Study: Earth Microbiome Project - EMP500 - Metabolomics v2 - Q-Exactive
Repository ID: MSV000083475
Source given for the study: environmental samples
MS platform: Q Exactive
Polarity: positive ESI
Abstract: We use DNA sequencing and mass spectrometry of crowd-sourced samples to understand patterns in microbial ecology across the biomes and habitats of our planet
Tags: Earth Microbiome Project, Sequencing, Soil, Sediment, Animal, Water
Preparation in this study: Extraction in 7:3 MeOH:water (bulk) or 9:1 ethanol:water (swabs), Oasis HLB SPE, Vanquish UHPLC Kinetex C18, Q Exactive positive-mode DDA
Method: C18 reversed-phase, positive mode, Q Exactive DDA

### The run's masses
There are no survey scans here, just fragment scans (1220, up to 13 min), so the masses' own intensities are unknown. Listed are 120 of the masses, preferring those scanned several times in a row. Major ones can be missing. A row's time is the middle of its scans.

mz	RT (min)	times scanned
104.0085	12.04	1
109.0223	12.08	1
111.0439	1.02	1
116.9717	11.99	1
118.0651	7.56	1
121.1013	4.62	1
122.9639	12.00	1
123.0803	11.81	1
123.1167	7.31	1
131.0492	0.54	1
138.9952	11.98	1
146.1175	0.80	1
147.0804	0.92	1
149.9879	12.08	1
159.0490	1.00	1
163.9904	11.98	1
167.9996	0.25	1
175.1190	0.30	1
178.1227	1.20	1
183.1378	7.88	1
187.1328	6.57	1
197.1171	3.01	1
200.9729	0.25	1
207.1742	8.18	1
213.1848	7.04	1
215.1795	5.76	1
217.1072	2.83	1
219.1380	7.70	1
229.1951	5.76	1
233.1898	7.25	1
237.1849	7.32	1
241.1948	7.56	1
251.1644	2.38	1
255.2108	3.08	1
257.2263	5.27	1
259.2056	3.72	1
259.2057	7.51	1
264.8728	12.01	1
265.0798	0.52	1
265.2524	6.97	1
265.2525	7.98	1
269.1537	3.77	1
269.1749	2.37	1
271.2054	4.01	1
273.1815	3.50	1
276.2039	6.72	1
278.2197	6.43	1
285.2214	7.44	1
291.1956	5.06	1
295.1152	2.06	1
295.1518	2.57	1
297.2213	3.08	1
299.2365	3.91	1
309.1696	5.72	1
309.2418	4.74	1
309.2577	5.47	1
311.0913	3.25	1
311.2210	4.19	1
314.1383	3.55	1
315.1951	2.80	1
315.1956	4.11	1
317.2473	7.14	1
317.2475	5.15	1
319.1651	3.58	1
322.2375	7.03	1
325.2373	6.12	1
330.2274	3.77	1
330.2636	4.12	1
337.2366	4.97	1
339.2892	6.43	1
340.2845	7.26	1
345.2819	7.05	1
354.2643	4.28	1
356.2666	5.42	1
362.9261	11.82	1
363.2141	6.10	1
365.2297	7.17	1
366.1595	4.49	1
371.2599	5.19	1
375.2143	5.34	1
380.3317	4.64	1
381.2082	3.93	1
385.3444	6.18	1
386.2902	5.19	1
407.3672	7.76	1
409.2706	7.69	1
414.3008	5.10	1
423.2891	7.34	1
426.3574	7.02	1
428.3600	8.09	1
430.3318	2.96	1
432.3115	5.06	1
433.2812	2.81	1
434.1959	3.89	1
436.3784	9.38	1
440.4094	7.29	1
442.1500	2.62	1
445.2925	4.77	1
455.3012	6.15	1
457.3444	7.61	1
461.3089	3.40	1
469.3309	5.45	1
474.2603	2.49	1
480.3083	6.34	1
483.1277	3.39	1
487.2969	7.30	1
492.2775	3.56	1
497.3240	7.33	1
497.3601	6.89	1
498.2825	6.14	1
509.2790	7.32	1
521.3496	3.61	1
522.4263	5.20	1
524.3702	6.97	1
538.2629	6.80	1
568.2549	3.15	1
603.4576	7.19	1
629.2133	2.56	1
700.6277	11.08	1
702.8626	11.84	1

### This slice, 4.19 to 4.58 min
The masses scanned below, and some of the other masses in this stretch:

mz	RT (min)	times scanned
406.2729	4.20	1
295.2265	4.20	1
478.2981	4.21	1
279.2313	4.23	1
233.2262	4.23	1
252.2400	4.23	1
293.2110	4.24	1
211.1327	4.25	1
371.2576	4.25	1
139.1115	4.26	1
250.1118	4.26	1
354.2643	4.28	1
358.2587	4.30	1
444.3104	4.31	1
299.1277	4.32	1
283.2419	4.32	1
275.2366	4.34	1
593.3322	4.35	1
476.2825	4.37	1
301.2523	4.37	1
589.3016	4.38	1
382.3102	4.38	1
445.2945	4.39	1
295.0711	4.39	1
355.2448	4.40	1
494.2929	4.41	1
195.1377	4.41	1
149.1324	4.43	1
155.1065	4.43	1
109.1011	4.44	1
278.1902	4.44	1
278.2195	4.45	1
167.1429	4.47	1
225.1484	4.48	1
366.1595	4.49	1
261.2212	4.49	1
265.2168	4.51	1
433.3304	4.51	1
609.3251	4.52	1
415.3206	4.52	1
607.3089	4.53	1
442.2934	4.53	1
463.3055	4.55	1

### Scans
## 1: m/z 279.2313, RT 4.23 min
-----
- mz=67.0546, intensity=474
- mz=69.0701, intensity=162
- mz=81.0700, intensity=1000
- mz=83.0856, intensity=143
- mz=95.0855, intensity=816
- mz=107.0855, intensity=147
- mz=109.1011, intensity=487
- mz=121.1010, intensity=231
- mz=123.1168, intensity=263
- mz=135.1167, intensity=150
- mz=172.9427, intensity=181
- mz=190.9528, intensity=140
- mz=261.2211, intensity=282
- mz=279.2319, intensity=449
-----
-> Composition C18H31O2+; not identified further. Class: Fatty Acyls.
Annotated peaks:
67.0546: C5H7+
69.0701: C5H9+
81.0700: C6H9+
83.0856: C6H11+
95.0855: C7H11+
107.0855: C8H11+
109.1011: C8H13+
123.1168: C9H15+
261.2211: C18H29O+ (loss of H2O)
279.2319: C18H31O2+ precursor

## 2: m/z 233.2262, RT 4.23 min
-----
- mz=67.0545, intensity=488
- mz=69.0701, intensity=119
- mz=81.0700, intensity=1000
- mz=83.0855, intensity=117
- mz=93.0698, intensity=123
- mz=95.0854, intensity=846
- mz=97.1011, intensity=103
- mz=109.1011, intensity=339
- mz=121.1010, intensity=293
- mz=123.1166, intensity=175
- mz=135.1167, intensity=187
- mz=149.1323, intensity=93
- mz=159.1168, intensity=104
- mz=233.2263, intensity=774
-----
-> Composition C17H29+; not identified further.
Annotated peaks:
67.0545: C5H7+
69.0701: C5H9+
81.0700: C6H9+
83.0855: C6H11+
93.0698: C7H9+
95.0854: C7H11+
97.1011: C7H13+
109.1011: C8H13+
123.1166: C9H15+
149.1323: C11H17+ (loss of C6H12)
233.2263: C17H29+ precursor

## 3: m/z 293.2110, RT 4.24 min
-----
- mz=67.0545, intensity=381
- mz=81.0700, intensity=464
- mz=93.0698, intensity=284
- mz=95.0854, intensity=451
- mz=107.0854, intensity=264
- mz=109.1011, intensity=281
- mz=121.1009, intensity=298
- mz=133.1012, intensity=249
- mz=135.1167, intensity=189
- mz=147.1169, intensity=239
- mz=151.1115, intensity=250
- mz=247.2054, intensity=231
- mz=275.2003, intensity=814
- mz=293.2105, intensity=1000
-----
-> Composition C18H29O3+; not identified further. Class: Fatty Acyls.
Annotated peaks:
67.0545: C5H7+
81.0700: C6H9+
93.0698: C7H9+
95.0854: C7H11+
107.0854: C8H11+
109.1011: C8H13+
151.1115: C10H15O+
247.2054: C17H27O+ (loss of CH2O2)
275.2003: C18H27O2+ (loss of H2O)
293.2105: C18H29O3+ precursor

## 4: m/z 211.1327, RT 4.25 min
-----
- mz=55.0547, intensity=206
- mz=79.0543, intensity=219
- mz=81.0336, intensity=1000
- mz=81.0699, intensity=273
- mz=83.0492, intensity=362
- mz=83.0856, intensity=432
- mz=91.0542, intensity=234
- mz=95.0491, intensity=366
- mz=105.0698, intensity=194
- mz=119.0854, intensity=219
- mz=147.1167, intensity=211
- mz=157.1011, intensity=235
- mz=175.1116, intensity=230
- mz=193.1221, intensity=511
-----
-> Composition C12H19O3+; not identified further.
Annotated peaks:
55.0547: C4H7+
79.0543: C6H7+
81.0336: C5H5O+
81.0699: C6H9+
83.0492: C5H7O+
83.0856: C6H11+
91.0542: C7H7+
95.0491: C6H7O+
105.0698: C8H9+
119.0854: C9H11+ (loss of C3H8O3)
157.1011: C12H13+ (loss of 3 H2O)
175.1116: C12H15O+ (loss of 2 H2O)
193.1221: C12H17O2+ (loss of H2O)
Possible structures for C12H18O3 [M+H]+ (probability):
2-furan-octanoic acid, O=C(O)CCCCCCCc1ccco1 (0.35)
other (0.65)

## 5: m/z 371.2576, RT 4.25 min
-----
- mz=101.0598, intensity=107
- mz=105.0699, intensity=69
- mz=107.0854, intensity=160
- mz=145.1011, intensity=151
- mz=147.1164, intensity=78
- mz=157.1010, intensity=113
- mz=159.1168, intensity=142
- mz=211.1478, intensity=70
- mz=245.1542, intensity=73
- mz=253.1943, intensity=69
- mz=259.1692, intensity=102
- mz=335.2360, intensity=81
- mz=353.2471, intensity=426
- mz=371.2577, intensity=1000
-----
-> Composition C24H35O3+; not identified further. Class: Steroids and steroid derivatives.
Annotated peaks:
101.0598: C5H9O2+
105.0699: C8H9+
107.0854: C8H11+
145.1011: C11H13+
157.1010: C12H13+
159.1168: C12H15+
211.1478: C16H19+
245.1542: C16H21O2+
253.1943: C19H25+
259.1692: C17H23O2+
335.2360: C24H31O+ (loss of 2 H2O)
353.2471: C24H33O2+ (loss of H2O)
371.2577: C24H35O3+ precursor

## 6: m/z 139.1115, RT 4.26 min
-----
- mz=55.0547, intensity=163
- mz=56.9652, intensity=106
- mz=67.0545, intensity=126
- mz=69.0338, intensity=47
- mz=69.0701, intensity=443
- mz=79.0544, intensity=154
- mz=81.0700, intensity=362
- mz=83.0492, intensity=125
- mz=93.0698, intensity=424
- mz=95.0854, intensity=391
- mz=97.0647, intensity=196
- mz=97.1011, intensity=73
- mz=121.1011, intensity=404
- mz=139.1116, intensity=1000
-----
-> Composition C9H15O+; not identified further.
Annotated peaks:
55.0547: C4H7+ (loss of C5H8O)
67.0545: C5H7+ (loss of C4H8O)
69.0338: C4H5O+ (loss of C5H10)
69.0701: C5H9+ (loss of C4H6O)
79.0544: C6H7+ (loss of C3H8O)
81.0700: C6H9+ (loss of C3H6O)
83.0492: C5H7O+ (loss of C4H8)
93.0698: C7H9+ (loss of C2H6O)
95.0854: C7H11+ (loss of C2H4O)
97.0647: C6H9O+ (loss of C3H6)
97.1011: C7H13+ (loss of C2H2O)
139.1116: C9H15O+ precursor

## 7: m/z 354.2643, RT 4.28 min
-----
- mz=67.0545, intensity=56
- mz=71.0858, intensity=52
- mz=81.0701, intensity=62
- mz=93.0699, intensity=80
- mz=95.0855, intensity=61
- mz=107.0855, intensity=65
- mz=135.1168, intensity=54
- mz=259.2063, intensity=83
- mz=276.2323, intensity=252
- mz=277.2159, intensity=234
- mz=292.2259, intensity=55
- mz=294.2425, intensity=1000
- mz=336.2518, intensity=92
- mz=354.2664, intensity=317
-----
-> Composition C20H36NO4+; not identified further.
Annotated peaks:
67.0545: C5H7+
71.0858: C5H11+
81.0701: C6H9+
93.0699: C7H9+
95.0855: C7H11+
107.0855: C8H11+
259.2063: C18H27O+
276.2323: C18H30NO+ (loss of C2H6O3)
277.2159: C18H29O2+ (loss of C2H7NO2)
292.2259: C18H30NO2+ (loss of C2H6O2)
294.2425: C18H32NO2+ (loss of C2H4O2)
354.2664: C20H36NO4+ precursor

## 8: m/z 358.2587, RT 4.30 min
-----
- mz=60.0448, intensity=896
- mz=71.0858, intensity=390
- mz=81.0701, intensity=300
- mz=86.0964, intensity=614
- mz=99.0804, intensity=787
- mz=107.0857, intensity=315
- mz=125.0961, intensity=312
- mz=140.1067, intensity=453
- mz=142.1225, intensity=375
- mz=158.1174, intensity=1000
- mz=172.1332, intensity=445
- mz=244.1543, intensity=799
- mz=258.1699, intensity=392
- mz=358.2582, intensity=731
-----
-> Composition C19H36NO5+; not identified further.
Annotated peaks:
60.0448: C2H6NO+
71.0858: C5H11+
81.0701: C6H9+
86.0964: C5H12N+
99.0804: C6H11O+
107.0857: C8H11+
125.0961: C8H13O+
140.1067: C8H14NO+
142.1225: C8H16NO+
158.1174: C8H16NO2+
172.1332: C9H18NO2+
244.1543: C12H22NO4+
258.1699: C13H24NO4+
358.2582: C19H36NO5+ precursor

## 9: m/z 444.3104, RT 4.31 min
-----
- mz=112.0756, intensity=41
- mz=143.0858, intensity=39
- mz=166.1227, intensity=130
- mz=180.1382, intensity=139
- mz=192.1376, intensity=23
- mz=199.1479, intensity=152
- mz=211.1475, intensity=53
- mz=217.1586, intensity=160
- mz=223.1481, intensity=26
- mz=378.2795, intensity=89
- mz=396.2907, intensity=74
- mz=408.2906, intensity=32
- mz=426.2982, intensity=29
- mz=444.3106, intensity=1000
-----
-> Composition C27H42NO4+; not identified further.
Annotated peaks:
112.0756: C6H10NO+
143.0858: C11H11+
166.1227: C10H16NO+
180.1382: C11H18NO+
192.1376: C12H18NO+
199.1479: C15H19+
211.1475: C16H19+
217.1586: C15H21O+
223.1481: C17H19+
378.2795: C26H36NO+
396.2907: C26H38NO2+ (loss of CH4O2)
408.2906: C27H38NO2+ (loss of 2 H2O)
444.3106: C27H42NO4+ precursor

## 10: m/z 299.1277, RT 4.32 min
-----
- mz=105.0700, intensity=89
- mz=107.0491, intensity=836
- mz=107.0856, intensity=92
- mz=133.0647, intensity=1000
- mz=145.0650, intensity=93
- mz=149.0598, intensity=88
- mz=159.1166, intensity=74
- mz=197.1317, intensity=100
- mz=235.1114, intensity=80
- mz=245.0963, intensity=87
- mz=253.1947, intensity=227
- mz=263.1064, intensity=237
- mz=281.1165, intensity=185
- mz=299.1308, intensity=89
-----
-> Formula C18H18O4, ion [M+H]+. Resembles Enterolactone (c1(CC2C(=O)OCC2Cc2cccc(O)c2)cccc(O)c1) but not peak for peak; possibly an isomer. (Lignans, neolignans and related compounds > Furanoid lignans).
Annotated peaks:
105.0700: C8H9+
107.0491: C7H7O+
133.0647: C9H9O+
145.0650: C10H9O+
149.0598: C9H9O2+
235.1114: C17H15O+ (loss of CH2O2 + H2O)
245.0963: C18H13O+ (loss of 3 H2O)
263.1064: C18H15O2+ (loss of 2 H2O)
281.1165: C18H17O3+ (loss of H2O)
299.1308: C18H19O4+ precursor

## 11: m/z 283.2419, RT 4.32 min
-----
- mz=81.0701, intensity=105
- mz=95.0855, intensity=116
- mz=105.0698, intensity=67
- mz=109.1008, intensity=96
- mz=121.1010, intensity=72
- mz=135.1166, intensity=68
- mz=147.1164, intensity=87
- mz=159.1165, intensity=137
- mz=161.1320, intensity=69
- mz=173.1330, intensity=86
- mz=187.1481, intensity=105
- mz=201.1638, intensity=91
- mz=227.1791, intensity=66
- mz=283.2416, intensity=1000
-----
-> Composition C21H31+; not identified further.
Annotated peaks:
81.0701: C6H9+
95.0855: C7H11+
105.0698: C8H9+
109.1008: C8H13+
159.1165: C12H15+
161.1320: C12H17+
173.1330: C13H17+
187.1481: C14H19+ (loss of C7H12)
201.1638: C15H21+ (loss of C6H10)
227.1791: C17H23+ (loss of C4H8)
283.2416: C21H31+ precursor

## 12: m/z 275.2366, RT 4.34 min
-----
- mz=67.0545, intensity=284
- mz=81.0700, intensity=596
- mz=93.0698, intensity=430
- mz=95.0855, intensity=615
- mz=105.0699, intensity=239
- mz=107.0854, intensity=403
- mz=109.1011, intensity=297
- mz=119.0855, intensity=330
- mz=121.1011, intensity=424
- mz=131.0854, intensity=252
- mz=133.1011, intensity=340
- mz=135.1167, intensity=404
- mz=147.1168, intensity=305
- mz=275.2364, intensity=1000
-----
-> Composition C19H31O+; not identified further.
Annotated peaks:
67.0545: C5H7+
81.0700: C6H9+
93.0698: C7H9+
95.0855: C7H11+
105.0699: C8H9+
107.0854: C8H11+
109.1011: C8H13+
119.0855: C9H11+
131.0854: C10H11+
275.2364: C19H31O+ precursor

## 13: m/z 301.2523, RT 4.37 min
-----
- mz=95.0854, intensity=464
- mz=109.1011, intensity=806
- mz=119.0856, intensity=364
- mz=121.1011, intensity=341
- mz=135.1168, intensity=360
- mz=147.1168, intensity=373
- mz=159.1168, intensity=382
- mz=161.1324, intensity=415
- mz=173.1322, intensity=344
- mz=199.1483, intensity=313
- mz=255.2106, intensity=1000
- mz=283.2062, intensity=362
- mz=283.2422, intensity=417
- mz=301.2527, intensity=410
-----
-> Best ion formula, uncertain: C21H33O+.
Annotated peaks:
95.0854: C7H11+
109.1011: C8H13+
119.0856: C9H11+
159.1168: C12H15+
161.1324: C12H17+
173.1322: C13H17+
199.1483: C15H19+
255.2106: C19H27+ (loss of C2H6O)
283.2422: C21H31+ (loss of H2O)
301.2527: C21H33O+ precursor
Possible structures for C21H32O [M+H]+ (probability):
Allylestrenol, C=CCC1(O)CCC2C3CCC4=CCCCC4C3CCC21C (0.15)
CC(O)C1CCC2C3=CC=C4CCCCC4(C)C3CCC21C (0.08)
C=C1CC23CCC4C(C)(CC=O)CCCC4(C)C2CCC1C3 (0.07)
CC12CCCCC1=CCC1C2CCC2(C)C(CC=O)CCC12 (0.07)
C=C1CC23CCC4C(C)(C)CCCC4(CC=O)C2CCC1C3 (0.04)
other (0.59)

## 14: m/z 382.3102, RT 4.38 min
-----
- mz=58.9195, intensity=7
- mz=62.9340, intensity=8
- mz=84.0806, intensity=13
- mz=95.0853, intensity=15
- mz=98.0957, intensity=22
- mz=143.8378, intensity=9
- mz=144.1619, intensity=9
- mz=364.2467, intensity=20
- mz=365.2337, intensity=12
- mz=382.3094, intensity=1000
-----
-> Best ion formula, uncertain: C26H40NO+.

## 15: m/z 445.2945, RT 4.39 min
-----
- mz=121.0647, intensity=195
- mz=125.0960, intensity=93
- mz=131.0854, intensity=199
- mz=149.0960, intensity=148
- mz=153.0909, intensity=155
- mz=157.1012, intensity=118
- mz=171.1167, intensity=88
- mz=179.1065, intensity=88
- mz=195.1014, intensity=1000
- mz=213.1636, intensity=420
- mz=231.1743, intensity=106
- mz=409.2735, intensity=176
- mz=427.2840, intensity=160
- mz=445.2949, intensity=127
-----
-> Composition C27H41O5+; not identified further.
Annotated peaks:
121.0647: C8H9O+
125.0960: C8H13O+
131.0854: C10H11+
149.0960: C10H13O+
153.0909: C9H13O2+
157.1012: C12H13+
171.1167: C13H15+
179.1065: C11H15O2+
195.1014: C11H15O3+
213.1636: C16H21+
231.1743: C16H23O+
409.2735: C27H37O3+ (loss of 2 H2O)
427.2840: C27H39O4+ (loss of H2O)
445.2949: C27H41O5+ precursor

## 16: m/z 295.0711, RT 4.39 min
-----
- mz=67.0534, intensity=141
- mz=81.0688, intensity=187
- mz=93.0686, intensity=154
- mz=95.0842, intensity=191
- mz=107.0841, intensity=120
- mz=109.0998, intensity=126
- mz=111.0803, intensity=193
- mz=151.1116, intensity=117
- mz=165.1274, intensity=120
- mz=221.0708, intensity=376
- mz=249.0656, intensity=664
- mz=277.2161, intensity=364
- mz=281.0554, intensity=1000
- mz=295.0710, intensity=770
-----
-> Neutral losses: CH2O2 to 249.0656, C2H2O3 to 221.0708. Fragments with one fitting formula: 151.1116 C10H15O+, 111.0803 C7H11O+. Ranked ion formulas (unconfirmed): C16H11N2O4+ 0.45. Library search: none.

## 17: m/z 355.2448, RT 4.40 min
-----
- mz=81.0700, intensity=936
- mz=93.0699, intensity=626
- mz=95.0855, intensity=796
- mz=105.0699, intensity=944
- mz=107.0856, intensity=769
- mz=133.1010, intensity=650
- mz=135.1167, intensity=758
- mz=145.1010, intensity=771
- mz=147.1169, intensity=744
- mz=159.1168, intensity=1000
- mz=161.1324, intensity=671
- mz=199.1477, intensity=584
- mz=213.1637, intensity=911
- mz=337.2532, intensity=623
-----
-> Fragments with one fitting formula: 161.1324 C12H17+, 159.1168 C12H15+, 145.1010 C11H13+, 107.0856 C8H11+, 105.0699 C8H9+, 95.0855 C7H11+, 93.0699 C7H9+, 81.0700 C6H9+. No formula scored well. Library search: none.

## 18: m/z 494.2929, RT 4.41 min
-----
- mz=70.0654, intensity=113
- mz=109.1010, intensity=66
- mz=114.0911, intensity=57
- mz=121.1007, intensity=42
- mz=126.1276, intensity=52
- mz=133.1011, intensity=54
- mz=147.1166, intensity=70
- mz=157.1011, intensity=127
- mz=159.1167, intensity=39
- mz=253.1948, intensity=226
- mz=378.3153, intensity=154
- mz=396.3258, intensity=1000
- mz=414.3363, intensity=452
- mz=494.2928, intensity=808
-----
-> C27H44NO5S+; most likely C27H43NO5S as [M+H]+. No structure assigned. Class: Steroids and steroid derivatives.
Annotated peaks:
70.0654: C4H8N+
109.1010: C8H13+
114.0911: C6H12NO+
126.1276: C8H16N+
157.1011: C12H13+
253.1948: C19H25+
396.3258: C27H42NO+ (loss of H2O4S)
414.3363: C27H44NO2+ (loss of SO3)
494.2928: C27H44NO5S+ precursor
Possible structures for C27H43NO5S [M+H]+ (probability):
CC1CCC2(NC1)OC1CC3C4CC=C5CC(OS(=O)(=O)O)CCC5(C)C4CCC3(C)C1C2C (in silico) (0.14)
other (0.86)

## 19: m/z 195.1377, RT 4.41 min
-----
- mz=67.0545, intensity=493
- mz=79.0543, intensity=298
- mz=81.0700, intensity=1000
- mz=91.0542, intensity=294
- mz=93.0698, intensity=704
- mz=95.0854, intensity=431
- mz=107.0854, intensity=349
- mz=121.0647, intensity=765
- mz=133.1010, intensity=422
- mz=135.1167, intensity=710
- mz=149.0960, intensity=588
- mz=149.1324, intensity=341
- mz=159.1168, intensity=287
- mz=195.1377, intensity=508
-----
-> Composition C12H19O2+; not identified further.
Annotated peaks:
67.0545: C5H7+
79.0543: C6H7+
81.0700: C6H9+
91.0542: C7H7+
93.0698: C7H9+
95.0854: C7H11+
107.0854: C8H11+ (loss of C4H8O2)
121.0647: C8H9O+ (loss of C4H10O)
149.0960: C10H13O+ (loss of C2H6O)
149.1324: C11H17+ (loss of CH2O2)
159.1168: C12H15+ (loss of 2 H2O)
195.1377: C12H19O2+ precursor

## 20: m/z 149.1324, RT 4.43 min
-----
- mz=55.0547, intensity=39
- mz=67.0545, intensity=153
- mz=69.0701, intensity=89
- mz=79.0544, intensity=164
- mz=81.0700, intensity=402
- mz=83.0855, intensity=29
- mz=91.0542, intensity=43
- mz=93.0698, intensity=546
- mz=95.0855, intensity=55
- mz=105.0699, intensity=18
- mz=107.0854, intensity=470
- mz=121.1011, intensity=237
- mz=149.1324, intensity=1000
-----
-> Composition C11H17+; not identified further.
Annotated peaks:
55.0547: C4H7+ (loss of C7H10)
67.0545: C5H7+ (loss of C6H10)
69.0701: C5H9+ (loss of C6H8)
79.0544: C6H7+ (loss of C5H10)
81.0700: C6H9+ (loss of C5H8)
83.0855: C6H11+ (loss of C5H6)
91.0542: C7H7+ (loss of C4H10)
93.0698: C7H9+ (loss of C4H8)
95.0855: C7H11+ (loss of C4H6)
107.0854: C8H11+ (loss of C3H6)
149.1324: C11H17+ precursor

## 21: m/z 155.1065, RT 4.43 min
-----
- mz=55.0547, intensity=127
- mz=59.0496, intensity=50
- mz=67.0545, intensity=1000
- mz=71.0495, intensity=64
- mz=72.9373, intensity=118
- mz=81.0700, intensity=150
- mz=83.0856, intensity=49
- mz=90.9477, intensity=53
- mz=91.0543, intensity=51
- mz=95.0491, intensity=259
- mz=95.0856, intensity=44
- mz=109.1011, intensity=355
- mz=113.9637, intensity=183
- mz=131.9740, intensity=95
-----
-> C9H15O2+; most likely C9H14O2 as [M+H]+. No structure assigned.
Annotated peaks:
55.0547: C4H7+
59.0496: C3H7O+ (loss of C6H8O)
67.0545: C5H7+ (loss of C4H8O2)
71.0495: C4H7O+ (loss of C5H8O)
81.0700: C6H9+ (loss of C3H6O2)
83.0856: C6H11+ (loss of C3H4O2)
91.0543: C7H7+
95.0491: C6H7O+ (loss of C3H8O)
95.0856: C7H11+ (loss of C2H4O2)
109.1011: C8H13+ (loss of CH2O2)

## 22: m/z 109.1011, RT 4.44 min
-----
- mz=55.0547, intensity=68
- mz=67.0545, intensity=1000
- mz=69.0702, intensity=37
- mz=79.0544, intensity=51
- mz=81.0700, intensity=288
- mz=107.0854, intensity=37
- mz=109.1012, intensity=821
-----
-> Composition C8H13+; not identified further.
Annotated peaks:
55.0547: C4H7+ (loss of C4H6)
67.0545: C5H7+ (loss of C3H6)
79.0544: C6H7+ (loss of C2H6)
81.0700: C6H9+ (loss of C2H4)
109.1012: C8H13+ precursor

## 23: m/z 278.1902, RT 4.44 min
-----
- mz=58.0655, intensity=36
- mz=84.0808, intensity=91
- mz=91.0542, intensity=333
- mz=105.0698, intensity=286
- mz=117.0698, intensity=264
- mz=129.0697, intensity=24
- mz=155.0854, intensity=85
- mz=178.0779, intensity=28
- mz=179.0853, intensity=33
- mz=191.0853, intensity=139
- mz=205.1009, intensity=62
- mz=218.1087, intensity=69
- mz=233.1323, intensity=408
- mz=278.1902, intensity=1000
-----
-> Amitriptyline, C20H23N, [M+H]+, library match (level 2). SMILES CN(C)CCC=C1c2ccccc2CCc2ccccc21. Class: Benzenoids > Dibenzocycloheptenes.
Annotated peaks:
58.0655: C3H8N+ dimethyliminium
84.0808: C5H10N+
91.0542: C7H7+ benzyl/tropylium
105.0698: C8H9+
117.0698: C9H9+
129.0697: C10H9+
155.0854: C12H11+
179.0853: C14H11+ (loss of C6H13N)
191.0853: C15H11+ (loss of C5H13N)
205.1009: C16H13+ from *C=C1c2ccccc2CCc2ccccc21
218.1087: C17H14+•
233.1323: C18H17+ (loss of C2H7N)
278.1902: C20H24N+ precursor

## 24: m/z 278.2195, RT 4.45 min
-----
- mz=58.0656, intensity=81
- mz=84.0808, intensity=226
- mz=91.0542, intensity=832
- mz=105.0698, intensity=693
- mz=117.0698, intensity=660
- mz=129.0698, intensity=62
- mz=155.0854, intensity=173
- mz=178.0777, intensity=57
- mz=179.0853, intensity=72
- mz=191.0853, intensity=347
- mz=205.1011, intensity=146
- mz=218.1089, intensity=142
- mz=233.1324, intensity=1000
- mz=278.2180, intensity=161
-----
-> Fragments with one fitting formula: 84.0808 C5H10N+, 58.0656 C3H8N+. No formula scored well. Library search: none.

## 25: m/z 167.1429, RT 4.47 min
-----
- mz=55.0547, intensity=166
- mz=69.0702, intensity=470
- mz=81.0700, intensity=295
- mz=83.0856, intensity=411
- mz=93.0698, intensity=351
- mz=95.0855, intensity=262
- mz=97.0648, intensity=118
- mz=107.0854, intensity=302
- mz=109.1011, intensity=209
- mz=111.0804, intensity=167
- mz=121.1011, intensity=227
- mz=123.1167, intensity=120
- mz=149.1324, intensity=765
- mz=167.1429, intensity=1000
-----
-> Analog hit: 12-Hydroxy lauric acid | O=C(O)CCCCCCCCCCCO | [M+H-2H2O]+ | delta -14.0157 | -CH2. Ion formula C11H19O+.
Annotated peaks:
55.0547: C4H7+
69.0702: C5H9+ (loss of C6H10O)
81.0700: C6H9+ (loss of C5H10O)
83.0856: C6H11+ (loss of C5H8O)
93.0698: C7H9+ (loss of C4H10O)
95.0855: C7H11+ (loss of C4H8O)
97.0648: C6H9O+ (loss of C5H10)
107.0854: C8H11+ (loss of C3H8O)
109.1011: C8H13+ (loss of C3H6O)
111.0804: C7H11O+ (loss of C4H8)
123.1167: C9H15+ (loss of C2H4O)
149.1324: C11H17+ (loss of H2O)
167.1429: C11H19O+ precursor

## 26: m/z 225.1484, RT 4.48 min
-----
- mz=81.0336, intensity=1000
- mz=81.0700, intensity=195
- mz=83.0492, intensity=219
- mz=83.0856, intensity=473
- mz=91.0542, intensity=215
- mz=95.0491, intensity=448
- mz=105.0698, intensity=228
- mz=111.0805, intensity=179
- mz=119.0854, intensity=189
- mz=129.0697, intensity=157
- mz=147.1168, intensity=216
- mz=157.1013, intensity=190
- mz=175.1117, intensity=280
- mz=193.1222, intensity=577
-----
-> C13H21O3+; most likely C13H20O3 as [M+H]+. No structure assigned.
Annotated peaks:
81.0336: C5H5O+
81.0700: C6H9+
83.0492: C5H7O+
83.0856: C6H11+
91.0542: C7H7+
95.0491: C6H7O+
105.0698: C8H9+
111.0805: C7H11O+
119.0854: C9H11+
129.0697: C10H9+
157.1013: C12H13+
175.1117: C12H15O+
193.1222: C12H17O2+ (loss of CH4O)
Possible structures for C13H20O3 [M+H]+ (probability):
methyl 8-(furan-2-yl)octanoate, COC(=O)CCCCCCCc1ccco1 (0.18)
other (0.82)

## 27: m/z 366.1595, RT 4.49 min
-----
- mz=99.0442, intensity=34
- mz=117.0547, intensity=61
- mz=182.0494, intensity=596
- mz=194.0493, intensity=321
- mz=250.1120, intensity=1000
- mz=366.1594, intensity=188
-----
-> C16H24N5O3S+; most likely C16H23N5O3S as [M+H]+. No structure assigned. Class: Purine nucleosides.
Annotated peaks:
117.0547: C5H9O3+
182.0494: C6H8N5S+
194.0493: C7H8N5S+
250.1120: C11H16N5S+
366.1594: C16H24N5O3S+ precursor
Possible structures for C16H23N5O3S [M+H]+ (probability):
CSc1nc(NCC=C(C)C)c2ncn(C3CC(O)C(CO)O3)c2n1 (in silico) (0.19)
other (0.81)

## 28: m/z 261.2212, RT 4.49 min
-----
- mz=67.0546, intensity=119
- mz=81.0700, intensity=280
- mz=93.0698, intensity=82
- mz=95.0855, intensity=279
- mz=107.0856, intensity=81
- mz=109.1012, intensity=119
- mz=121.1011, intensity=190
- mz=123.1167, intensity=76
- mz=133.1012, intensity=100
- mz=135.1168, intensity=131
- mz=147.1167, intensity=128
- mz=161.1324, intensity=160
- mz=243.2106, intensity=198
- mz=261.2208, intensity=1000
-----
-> A weak lead: FA 18:3, C18H30O2, [M+H-H2O]+.
Annotated peaks:
67.0546: C5H7+
81.0700: C6H9+
93.0698: C7H9+
95.0855: C7H11+
107.0856: C8H11+
109.1012: C8H13+
123.1167: C9H15+
161.1324: C12H17+
243.2106: C18H27+ (loss of H2O)
261.2208: C18H29O+ precursor

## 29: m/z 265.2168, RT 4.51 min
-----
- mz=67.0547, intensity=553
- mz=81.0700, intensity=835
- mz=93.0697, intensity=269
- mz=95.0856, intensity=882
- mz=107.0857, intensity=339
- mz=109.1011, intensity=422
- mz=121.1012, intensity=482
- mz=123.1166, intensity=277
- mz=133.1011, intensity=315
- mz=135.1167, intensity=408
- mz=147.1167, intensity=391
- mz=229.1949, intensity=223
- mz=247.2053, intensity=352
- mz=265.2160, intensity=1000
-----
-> Composition C17H29O2+; not identified further. Class: Fatty Acyls.
Annotated peaks:
67.0547: C5H7+
81.0700: C6H9+
93.0697: C7H9+
95.0856: C7H11+
107.0857: C8H11+
109.1011: C8H13+
123.1166: C9H15+
229.1949: C17H25+ (loss of 2 H2O)
247.2053: C17H27O+ (loss of H2O)
265.2160: C17H29O2+ precursor

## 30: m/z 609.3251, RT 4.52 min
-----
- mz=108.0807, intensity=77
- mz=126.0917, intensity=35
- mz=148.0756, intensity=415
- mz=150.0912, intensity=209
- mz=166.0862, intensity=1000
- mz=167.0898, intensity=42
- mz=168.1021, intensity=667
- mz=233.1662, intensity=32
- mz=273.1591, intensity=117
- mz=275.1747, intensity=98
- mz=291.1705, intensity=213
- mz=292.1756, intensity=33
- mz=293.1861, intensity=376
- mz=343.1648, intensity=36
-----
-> C33H45N4O7+; most likely C33H44N4O7 as [M+H]+. No structure assigned. Class: Tetrapyrroles and derivatives.
Annotated peaks:
108.0807: C7H10N+
148.0756: C9H10NO+
150.0912: C9H12NO+
166.0862: C9H12NO2+
168.1021: C9H14NO2+
273.1591: C16H21N2O2+
275.1747: C16H23N2O2+
291.1705: C16H23N2O3+
293.1861: C16H25N2O3+
Possible structures for C33H44N4O7 [M+H]+ (probability):
CCC1=C(C)C(Cc2[nH]c(Cc3[nH]c(CC4NC(=O)C(C)=C4CCO)c(C)c3CCC(=O)O)c(CCC(=O)O)c2C)NC1=O (0.10)
other (0.90)

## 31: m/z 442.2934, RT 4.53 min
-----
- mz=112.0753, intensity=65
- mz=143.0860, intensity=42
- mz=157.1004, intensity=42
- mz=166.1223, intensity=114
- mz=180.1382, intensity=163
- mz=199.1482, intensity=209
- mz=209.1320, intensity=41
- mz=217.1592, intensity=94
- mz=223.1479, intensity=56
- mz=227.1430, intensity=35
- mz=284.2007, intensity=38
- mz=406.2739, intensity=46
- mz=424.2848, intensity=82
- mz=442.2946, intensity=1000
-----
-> Level 4: C27H40NO4+.
Annotated peaks:
112.0753: C6H10NO+
143.0860: C11H11+
157.1004: C12H13+
166.1223: C10H16NO+
180.1382: C11H18NO+
199.1482: C15H19+
209.1320: C16H17+
217.1592: C15H21O+
223.1479: C17H19+
227.1430: C16H19O+
284.2007: C19H26NO+
406.2739: C27H36NO2+ (loss of 2 H2O)
424.2848: C27H38NO3+ (loss of H2O)
442.2946: C27H40NO4+ precursor

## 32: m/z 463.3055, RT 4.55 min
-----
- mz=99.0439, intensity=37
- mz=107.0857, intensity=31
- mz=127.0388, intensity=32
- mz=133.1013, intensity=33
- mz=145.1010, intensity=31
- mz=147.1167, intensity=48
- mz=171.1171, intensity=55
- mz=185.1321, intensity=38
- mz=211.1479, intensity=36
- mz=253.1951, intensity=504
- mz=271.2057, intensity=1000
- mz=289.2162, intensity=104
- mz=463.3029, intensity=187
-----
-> C27H43O6+; most likely C27H42O6 as [M+H]+. No structure assigned.
Annotated peaks:
171.1171: C13H15+
253.1951: C19H25+
271.2057: C19H27O+
289.2162: C19H29O2+
463.3029: C27H43O6+ precursor

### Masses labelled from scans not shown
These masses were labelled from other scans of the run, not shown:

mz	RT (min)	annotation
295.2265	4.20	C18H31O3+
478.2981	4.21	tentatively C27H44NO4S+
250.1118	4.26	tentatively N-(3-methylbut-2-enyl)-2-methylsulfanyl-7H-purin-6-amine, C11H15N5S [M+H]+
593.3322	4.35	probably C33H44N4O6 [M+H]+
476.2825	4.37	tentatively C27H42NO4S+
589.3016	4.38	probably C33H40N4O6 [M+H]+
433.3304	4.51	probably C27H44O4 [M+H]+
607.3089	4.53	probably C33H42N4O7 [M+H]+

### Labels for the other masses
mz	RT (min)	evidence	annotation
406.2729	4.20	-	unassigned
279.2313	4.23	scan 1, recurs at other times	C18H31O2+ (perhaps background, or a peak's tail)
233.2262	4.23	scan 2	C17H29+
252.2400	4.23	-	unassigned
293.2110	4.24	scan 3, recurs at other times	C18H29O3+ (perhaps background, or a peak's tail)
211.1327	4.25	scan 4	C12H19O3+
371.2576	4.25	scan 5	C24H35O3+
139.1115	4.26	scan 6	C9H15O+
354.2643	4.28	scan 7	C20H36NO4+
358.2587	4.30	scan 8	C19H36NO5+
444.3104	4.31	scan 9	C27H42NO4+
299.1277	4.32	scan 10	tentatively Enterolactone or an isomer, C18H18O4 [M+H]+
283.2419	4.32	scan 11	C21H31+
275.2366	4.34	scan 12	C19H31O+
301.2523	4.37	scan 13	tentatively C21H33O+
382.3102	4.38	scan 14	tentatively C26H40NO+
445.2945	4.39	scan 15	C27H41O5+
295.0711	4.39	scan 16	unassigned
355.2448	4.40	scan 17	unassigned
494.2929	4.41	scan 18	probably C27H43NO5S [M+H]+
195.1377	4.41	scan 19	C12H19O2+
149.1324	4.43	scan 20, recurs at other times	C11H17+ (perhaps background, or a peak's tail)
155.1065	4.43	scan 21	probably C9H14O2 [M+H]+
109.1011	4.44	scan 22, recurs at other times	C8H13+ (perhaps background, or a peak's tail)
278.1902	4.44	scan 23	putatively Amitriptyline, C20H23N [M+H]+
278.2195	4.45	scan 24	unassigned
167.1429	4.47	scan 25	C11H19O+
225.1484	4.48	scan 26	probably C13H20O3 [M+H]+
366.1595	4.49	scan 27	probably C16H23N5O3S [M+H]+
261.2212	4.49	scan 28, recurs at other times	tentatively FA 18:3, C18H30O2 [M+H-H2O]+ (perhaps background, or a peak's tail)
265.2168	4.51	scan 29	C17H29O2+
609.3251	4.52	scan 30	probably C33H44N4O7 [M+H]+
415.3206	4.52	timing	probably [M+H-H2O]+ of the molecule that gives 433.3304 (C27H44O4)
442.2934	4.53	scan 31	C27H40NO4+
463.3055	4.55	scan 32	probably C27H42O6 [M+H]+

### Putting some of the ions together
- At 4.51 min, 2 masses probably come from one molecule, C27H44O4: 433.3304 [M+H]+ and 415.3206 [M+H-H2O]+.